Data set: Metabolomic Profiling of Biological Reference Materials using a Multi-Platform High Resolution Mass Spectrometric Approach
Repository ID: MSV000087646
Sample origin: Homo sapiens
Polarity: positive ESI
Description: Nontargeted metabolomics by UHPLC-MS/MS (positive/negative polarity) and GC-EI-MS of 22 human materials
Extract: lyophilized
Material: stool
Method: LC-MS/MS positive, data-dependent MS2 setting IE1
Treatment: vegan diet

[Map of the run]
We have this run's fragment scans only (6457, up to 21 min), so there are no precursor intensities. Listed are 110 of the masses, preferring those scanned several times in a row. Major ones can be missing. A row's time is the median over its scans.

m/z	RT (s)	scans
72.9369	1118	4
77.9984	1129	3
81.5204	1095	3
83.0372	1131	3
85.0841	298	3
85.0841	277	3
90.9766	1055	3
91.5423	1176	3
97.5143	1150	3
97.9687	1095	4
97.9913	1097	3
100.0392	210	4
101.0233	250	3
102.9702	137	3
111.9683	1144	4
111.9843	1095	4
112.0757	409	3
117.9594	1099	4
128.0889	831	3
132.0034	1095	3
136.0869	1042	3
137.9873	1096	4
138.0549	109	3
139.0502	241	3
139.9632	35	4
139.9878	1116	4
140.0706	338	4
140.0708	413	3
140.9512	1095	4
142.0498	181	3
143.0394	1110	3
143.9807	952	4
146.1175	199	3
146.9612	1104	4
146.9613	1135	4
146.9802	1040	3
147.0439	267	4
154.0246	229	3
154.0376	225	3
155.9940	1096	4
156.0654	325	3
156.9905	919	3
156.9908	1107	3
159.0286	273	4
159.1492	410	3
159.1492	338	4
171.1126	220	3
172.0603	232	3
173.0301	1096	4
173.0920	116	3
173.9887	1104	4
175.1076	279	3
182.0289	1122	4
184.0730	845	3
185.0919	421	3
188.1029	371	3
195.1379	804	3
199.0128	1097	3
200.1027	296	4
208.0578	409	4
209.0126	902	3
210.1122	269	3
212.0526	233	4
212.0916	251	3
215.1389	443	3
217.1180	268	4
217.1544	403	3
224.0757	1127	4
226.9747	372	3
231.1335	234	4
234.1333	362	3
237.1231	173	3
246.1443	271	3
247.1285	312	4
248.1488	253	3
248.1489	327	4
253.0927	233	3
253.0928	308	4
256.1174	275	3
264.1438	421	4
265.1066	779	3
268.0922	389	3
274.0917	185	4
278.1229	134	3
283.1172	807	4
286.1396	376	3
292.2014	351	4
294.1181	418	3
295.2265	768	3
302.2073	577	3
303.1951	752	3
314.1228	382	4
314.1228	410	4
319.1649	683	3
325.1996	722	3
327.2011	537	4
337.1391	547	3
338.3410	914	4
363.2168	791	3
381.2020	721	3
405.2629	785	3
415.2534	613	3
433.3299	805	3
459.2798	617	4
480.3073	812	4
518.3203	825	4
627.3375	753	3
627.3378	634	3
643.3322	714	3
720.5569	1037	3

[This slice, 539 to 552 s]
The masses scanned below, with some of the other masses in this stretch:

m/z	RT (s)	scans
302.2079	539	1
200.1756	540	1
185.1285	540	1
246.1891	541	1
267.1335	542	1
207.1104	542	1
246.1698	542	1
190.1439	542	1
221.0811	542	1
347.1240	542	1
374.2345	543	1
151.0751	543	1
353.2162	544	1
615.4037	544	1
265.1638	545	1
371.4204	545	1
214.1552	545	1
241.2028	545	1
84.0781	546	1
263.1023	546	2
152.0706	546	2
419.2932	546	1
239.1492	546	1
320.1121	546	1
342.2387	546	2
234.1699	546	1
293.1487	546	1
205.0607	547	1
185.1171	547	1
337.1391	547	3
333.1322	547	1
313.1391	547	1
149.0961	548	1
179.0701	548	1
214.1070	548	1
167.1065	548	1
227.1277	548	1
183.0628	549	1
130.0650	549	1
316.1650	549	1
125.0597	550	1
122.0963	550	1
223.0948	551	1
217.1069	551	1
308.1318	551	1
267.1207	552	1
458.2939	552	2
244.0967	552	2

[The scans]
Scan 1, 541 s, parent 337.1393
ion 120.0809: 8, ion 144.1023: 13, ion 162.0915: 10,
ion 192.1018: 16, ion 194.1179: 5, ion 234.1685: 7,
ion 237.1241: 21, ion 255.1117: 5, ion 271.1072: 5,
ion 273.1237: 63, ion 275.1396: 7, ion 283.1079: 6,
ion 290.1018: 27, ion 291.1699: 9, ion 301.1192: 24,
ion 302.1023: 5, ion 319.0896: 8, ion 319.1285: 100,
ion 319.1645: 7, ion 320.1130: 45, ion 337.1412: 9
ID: Fragment formulas: 320.1130 C16H18NO6+, 319.1285 C16H19N2O5+, 273.1237 C15H17N2O3+. Likely formula C16H20N2O6 ([M+H]+, ion C16H21N2O6+).

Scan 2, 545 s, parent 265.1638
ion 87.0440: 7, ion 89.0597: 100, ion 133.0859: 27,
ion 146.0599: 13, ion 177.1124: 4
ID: Peaks explained: 177.1124 C8H17O4+, 133.0859 C6H13O3+, 89.0597 C4H9O2+, 87.0440 C4H7O2+. [M+H]+ of C12H24O6; best candidate, uncertain: 18-Crown-6, C1COCCOCCOCCOCCOCCO1.
Ranked candidates for C12H24O6 [M+H]+:
0.56 18-Crown-6, C1COCCOCCOCCOCCOCCO1
0.44 not listed

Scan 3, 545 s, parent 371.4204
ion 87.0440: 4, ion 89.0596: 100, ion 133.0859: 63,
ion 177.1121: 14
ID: Low-mass fragments fit 133.0859 C6H13O3+, 89.0596 C4H9O2+.

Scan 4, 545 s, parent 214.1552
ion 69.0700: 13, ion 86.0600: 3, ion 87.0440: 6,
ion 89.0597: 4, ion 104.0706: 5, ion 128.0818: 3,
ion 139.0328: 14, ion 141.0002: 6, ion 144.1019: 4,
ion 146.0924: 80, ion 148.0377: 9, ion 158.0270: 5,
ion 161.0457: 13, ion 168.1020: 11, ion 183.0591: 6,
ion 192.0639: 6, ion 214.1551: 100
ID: Losses from the precursor: C5H8 to 146.0924. Tentative composition C10H20N3O2+. This spectrum alone may not be enough to confirm it.
Ranked candidates for C10H19N3O2 [M+H]+:
0.13 CC(C)=CCNC(N)=NCCCC(=O)O
0.06 N-(3-carboxypropyl)-N-(3-methyl-2-butenyl) guanidine, CC(C)=CCN(CCCC(=O)O)C(=N)N
0.04 CC(C)=CCOC(=O)CCCN=C(N)N (in silico)
0.77 not listed

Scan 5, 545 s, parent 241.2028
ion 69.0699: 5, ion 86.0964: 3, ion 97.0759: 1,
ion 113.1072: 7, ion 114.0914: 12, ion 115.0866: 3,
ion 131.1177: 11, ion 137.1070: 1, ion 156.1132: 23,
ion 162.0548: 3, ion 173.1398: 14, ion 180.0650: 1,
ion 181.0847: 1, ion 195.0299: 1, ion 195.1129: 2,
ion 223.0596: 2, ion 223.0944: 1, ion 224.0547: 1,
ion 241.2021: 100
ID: Peaks explained: 173.1398 C7H17N4O+, 156.1132 C7H14N3O+, 114.0914 C6H12NO+. Likely formula C12H24N4O ([M+H]+, ion C12H25N4O+).
Ranked candidates for C12H24N4O [M+H]+:
0.29 CC(=O)NCCCCNC(N)=NCC=C(C)C
0.24 CC(=O)NCCCCN(CC=C(C)C)C(=N)N
0.47 not listed

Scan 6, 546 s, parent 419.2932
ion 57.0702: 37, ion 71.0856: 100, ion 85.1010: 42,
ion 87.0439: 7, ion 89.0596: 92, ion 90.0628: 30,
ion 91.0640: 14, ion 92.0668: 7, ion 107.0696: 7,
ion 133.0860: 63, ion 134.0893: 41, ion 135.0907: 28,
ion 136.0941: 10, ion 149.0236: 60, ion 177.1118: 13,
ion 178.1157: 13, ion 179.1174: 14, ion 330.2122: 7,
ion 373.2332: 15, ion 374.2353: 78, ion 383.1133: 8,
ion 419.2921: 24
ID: Losses from the precursor: C2H7N to 374.2353. Low-mass fragments fit 133.0860 C6H13O3+, 89.0596 C4H9O2+, 85.1010 C6H13+, 71.0856 C5H11+, 57.0702 C4H9+.

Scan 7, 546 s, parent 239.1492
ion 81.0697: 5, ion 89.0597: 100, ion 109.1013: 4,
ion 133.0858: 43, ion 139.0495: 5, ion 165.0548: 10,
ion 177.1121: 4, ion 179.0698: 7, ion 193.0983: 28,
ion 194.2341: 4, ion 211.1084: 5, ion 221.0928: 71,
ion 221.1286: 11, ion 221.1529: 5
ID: Assigned product ions: 133.0858 C6H13O3+, 89.0597 C4H9O2+. Likely pentaethylene glycol, OCCOCCOCCOCCOCCO (C10H22O6, [M+H]+). Likely class: Organooxygen compounds.
Ranked candidates for C10H22O6 [M+H]+:
0.73 pentaethylene glycol, OCCOCCOCCOCCOCCO
0.27 not listed

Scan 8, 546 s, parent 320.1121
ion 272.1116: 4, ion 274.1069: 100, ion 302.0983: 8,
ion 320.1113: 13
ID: Comes out with scan 1, and together they fit one molecule, C16H20N2O6, as [M+H]+ there and [M+H-NH3]+ here. So this ion is probably C16H18NO6+.

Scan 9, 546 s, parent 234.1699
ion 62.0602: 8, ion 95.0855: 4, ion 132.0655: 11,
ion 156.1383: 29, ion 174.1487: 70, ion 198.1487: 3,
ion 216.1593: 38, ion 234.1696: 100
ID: Assigned product ions: 216.1593 C11H22NO3+, 174.1487 C9H20NO2+, 156.1383 C9H18NO+. Likely formula C11H23NO4 ([M+H]+, ion C11H24NO4+).
Ranked candidates for C11H23NO4 [M+H]+:
0.10 CCCCCC(O)C(CC(=O)O)NCCO (in silico)
0.90 not listed

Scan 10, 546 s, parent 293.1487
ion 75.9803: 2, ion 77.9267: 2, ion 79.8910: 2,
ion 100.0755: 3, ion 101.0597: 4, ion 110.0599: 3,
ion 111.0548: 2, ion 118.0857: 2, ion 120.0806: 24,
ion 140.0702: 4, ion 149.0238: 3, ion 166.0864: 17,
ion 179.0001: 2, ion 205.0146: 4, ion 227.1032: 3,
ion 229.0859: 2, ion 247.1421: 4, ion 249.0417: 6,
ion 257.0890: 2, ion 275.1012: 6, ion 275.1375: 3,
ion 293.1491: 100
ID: Losses from the precursor: H2O to 275.1375. Composition C15H21N2O4+; not identified further. Likely class: Carboxylic acids and derivatives. A better scan would help confirm this.
Ranked candidates for C15H20N2O4 [M+H]+:
0.04 NCCCCC(=O)C(=O)NC(Cc1ccccc1)C(=O)O (in silico)
0.03 CC(C)C(NC=O)C(=O)NC(Cc1ccccc1)C(=O)O (in silico)
0.03 CC(C)CC(=NO)C(=O)NC(Cc1ccccc1)C(=O)O
0.90 not listed

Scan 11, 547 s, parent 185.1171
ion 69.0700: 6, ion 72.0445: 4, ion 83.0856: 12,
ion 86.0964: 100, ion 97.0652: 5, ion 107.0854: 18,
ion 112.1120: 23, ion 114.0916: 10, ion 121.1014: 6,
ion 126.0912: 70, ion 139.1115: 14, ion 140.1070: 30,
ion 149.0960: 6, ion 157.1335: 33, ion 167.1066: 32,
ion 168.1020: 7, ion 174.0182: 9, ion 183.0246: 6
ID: Losses from the precursor: H2O to 167.1066, CH2O2 to 139.1115. Low-mass fragments fit 140.1070 C8H14NO+, 139.1115 C9H15O+, 126.0912 C7H12NO+, 112.1120 C7H14N+, 107.0854 C8H11+.

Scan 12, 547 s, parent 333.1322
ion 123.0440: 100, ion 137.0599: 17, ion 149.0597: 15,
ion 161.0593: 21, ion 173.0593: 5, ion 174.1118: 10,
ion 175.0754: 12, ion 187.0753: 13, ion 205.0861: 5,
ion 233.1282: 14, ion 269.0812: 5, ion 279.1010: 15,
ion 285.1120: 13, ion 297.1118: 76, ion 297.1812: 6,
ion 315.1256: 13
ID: Peaks explained: 297.1118 C18H17O4+, 161.0593 C10H9O2+, 123.0440 C7H7O2+. Likely formula C18H20O6 ([M+H]+, ion C18H21O6+).

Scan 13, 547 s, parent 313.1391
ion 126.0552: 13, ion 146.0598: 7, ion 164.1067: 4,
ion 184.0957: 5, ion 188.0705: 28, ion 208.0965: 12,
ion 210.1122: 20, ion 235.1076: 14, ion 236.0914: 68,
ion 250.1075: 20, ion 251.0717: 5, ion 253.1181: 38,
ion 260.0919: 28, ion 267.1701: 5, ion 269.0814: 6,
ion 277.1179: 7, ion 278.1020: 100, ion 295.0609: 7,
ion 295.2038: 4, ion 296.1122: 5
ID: Assigned ions: 278.1020 C14H16NO5+, 253.1181 C12H17N2O4+, 236.0914 C12H14NO4+. Tentative composition C14H21N2O6+.

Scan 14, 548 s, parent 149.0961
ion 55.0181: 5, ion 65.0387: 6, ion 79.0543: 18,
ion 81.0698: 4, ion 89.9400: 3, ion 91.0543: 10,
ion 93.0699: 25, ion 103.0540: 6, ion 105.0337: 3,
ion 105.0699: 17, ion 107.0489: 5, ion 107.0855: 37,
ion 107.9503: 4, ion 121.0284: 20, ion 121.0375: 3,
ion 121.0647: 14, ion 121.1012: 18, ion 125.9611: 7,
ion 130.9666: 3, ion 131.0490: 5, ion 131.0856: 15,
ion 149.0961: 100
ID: Assigned ions: 131.0856 C10H11+, 121.1012 C9H13+, 107.0855 C8H11+, 105.0699 C8H9+, 93.0699 C7H9+, 79.0543 C6H7+. Composition C10H13O+; not identified further.

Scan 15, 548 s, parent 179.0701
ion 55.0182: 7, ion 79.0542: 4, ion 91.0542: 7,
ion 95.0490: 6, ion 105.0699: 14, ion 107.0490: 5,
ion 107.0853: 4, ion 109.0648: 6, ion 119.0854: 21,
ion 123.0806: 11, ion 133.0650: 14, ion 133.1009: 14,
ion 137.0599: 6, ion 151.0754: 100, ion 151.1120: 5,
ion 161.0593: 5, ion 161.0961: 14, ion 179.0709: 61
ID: Peaks explained: 151.0754 C9H11O2+, 133.0650 C9H9O+, 105.0699 C8H9+. Composition C10H11O3+; not identified further.

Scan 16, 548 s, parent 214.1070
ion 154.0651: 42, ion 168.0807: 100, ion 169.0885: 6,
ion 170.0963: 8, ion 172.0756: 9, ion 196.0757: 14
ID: Tentative composition C10H16NO4+. Some main peaks are unassigned, so the spectrum may be mixed.

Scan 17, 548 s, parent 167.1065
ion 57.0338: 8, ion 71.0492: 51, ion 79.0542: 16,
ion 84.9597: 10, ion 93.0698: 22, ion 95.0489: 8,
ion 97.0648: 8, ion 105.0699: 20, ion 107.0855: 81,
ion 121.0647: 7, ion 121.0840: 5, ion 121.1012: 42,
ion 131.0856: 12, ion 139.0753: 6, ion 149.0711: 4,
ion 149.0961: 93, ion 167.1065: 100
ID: Assigned ions: 149.0961 C10H13O+, 121.1012 C9H13+, 107.0855 C8H11+, 105.0699 C8H9+, 93.0698 C7H9+, 71.0492 C4H7O+. Composition C10H15O2+; not identified further.

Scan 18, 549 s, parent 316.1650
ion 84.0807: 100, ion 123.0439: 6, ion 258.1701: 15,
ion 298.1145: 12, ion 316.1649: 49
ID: Fragments: 123.0439 C7H7O2+, 84.0807 C5H10N+. Tentative composition C17H22N3O3+.

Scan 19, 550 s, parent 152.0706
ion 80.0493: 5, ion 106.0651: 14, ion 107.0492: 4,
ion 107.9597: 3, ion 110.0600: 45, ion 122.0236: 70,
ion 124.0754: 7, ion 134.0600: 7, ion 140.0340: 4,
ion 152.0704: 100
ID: Composition C8H10NO2+; not identified further.

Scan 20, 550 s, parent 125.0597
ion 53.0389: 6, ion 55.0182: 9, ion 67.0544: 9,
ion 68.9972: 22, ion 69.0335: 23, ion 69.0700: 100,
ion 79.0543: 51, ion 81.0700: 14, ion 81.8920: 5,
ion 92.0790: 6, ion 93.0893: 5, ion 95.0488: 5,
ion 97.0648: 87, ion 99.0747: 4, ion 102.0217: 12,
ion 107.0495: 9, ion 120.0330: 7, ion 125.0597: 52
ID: Assigned ions: 97.0648 C6H9O+, 79.0543 C6H7+, 69.0700 C5H9+. Composition C7H9O2+; not identified further.

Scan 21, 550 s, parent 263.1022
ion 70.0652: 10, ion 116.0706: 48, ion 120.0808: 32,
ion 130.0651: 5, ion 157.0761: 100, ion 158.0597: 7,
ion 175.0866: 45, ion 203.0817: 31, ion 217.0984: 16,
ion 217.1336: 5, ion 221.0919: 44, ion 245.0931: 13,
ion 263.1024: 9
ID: Assigned product ions: 157.0761 C10H9N2+, 116.0706 C5H10NO2+. Likely formula C13H14N2O4 ([M+H]+, ion C13H15N2O4+). Likely class: Indoles and derivatives.
Ranked candidates for C13H14N2O4 [M+H]+:
0.40 CC(=O)N1C(C(=O)O)CC2(O)c3ccccc3NC12
0.16 2-acetamido-3-(2-oxo-1,3-dihydroindol-3-yl)propanoic acid, CC(=O)NC(CC1C(=O)Nc2ccccc21)C(=O)O
0.44 not listed

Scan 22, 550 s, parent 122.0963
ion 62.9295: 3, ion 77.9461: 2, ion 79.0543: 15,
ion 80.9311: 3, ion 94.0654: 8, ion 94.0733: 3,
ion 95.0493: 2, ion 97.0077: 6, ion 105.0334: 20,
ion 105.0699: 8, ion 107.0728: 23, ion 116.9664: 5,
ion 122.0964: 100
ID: Assigned ions: 94.0654 C6H8N+, 79.0543 C6H7+. Likely formula C8H11N ([M+H]+, ion C8H12N+).
Ranked candidates for C8H11N [M+H]+:
0.06 5-Ethyl-2-methylpyridine, CCc1ccc(C)nc1
0.05 2,5-Xylidine, Cc1ccc(C)c(N)c1
0.04 3,5-Xylidine, Cc1cc(C)cc(N)c1
0.85 not listed

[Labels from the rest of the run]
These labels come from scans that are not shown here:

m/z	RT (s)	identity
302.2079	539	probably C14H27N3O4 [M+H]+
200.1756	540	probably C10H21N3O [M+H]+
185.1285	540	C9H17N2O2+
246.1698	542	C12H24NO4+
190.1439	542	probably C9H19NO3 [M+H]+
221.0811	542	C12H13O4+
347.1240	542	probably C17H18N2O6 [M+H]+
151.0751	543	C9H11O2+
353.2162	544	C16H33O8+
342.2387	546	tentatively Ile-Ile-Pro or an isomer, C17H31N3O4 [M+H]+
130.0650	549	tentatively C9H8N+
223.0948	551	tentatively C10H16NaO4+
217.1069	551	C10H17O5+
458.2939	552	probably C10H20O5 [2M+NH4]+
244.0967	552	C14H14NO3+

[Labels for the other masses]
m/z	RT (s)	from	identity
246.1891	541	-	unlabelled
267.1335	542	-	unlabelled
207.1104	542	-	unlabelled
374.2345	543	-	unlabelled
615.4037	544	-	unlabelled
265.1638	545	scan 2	tentatively 18-Crown-6, C12H24O6 [M+H]+, usually a lab contaminant
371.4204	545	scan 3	unlabelled
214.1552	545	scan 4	tentatively C10H20N3O2+
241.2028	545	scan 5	probably C12H24N4O [M+H]+
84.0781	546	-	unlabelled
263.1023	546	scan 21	probably C13H14N2O4 [M+H]+
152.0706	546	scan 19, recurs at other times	C8H10NO2+ (perhaps background, or a peak's tail)
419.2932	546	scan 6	unlabelled
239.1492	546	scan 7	likely pentaethylene glycol, C10H22O6 [M+H]+, usually a lab contaminant
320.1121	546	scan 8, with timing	probably [M+H-NH3]+ of the molecule that gives 337.1391 (C16H20N2O6)
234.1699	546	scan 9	probably C11H23NO4 [M+H]+
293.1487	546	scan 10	probably C15H21N2O4+
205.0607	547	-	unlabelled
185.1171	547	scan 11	unlabelled
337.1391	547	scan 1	probably C16H20N2O6 [M+H]+
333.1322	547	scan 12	probably C18H20O6 [M+H]+
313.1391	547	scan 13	tentatively C14H21N2O6+
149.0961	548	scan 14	C10H13O+
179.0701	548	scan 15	C10H11O3+
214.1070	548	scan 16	tentatively C10H16NO4+ (the spectrum may be mixed)
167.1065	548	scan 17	C10H15O2+
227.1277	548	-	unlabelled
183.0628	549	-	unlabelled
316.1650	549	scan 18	tentatively C17H22N3O3+
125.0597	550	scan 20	C7H9O2+
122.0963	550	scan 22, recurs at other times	probably C8H11N [M+H]+ (perhaps background, or a peak's tail)
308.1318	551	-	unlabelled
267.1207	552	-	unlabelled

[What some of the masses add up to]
- At 547 s, 2 masses probably come from one molecule, C16H20N2O6: 337.1391 [M+H]+ and 320.1121 [M+H-NH3]+.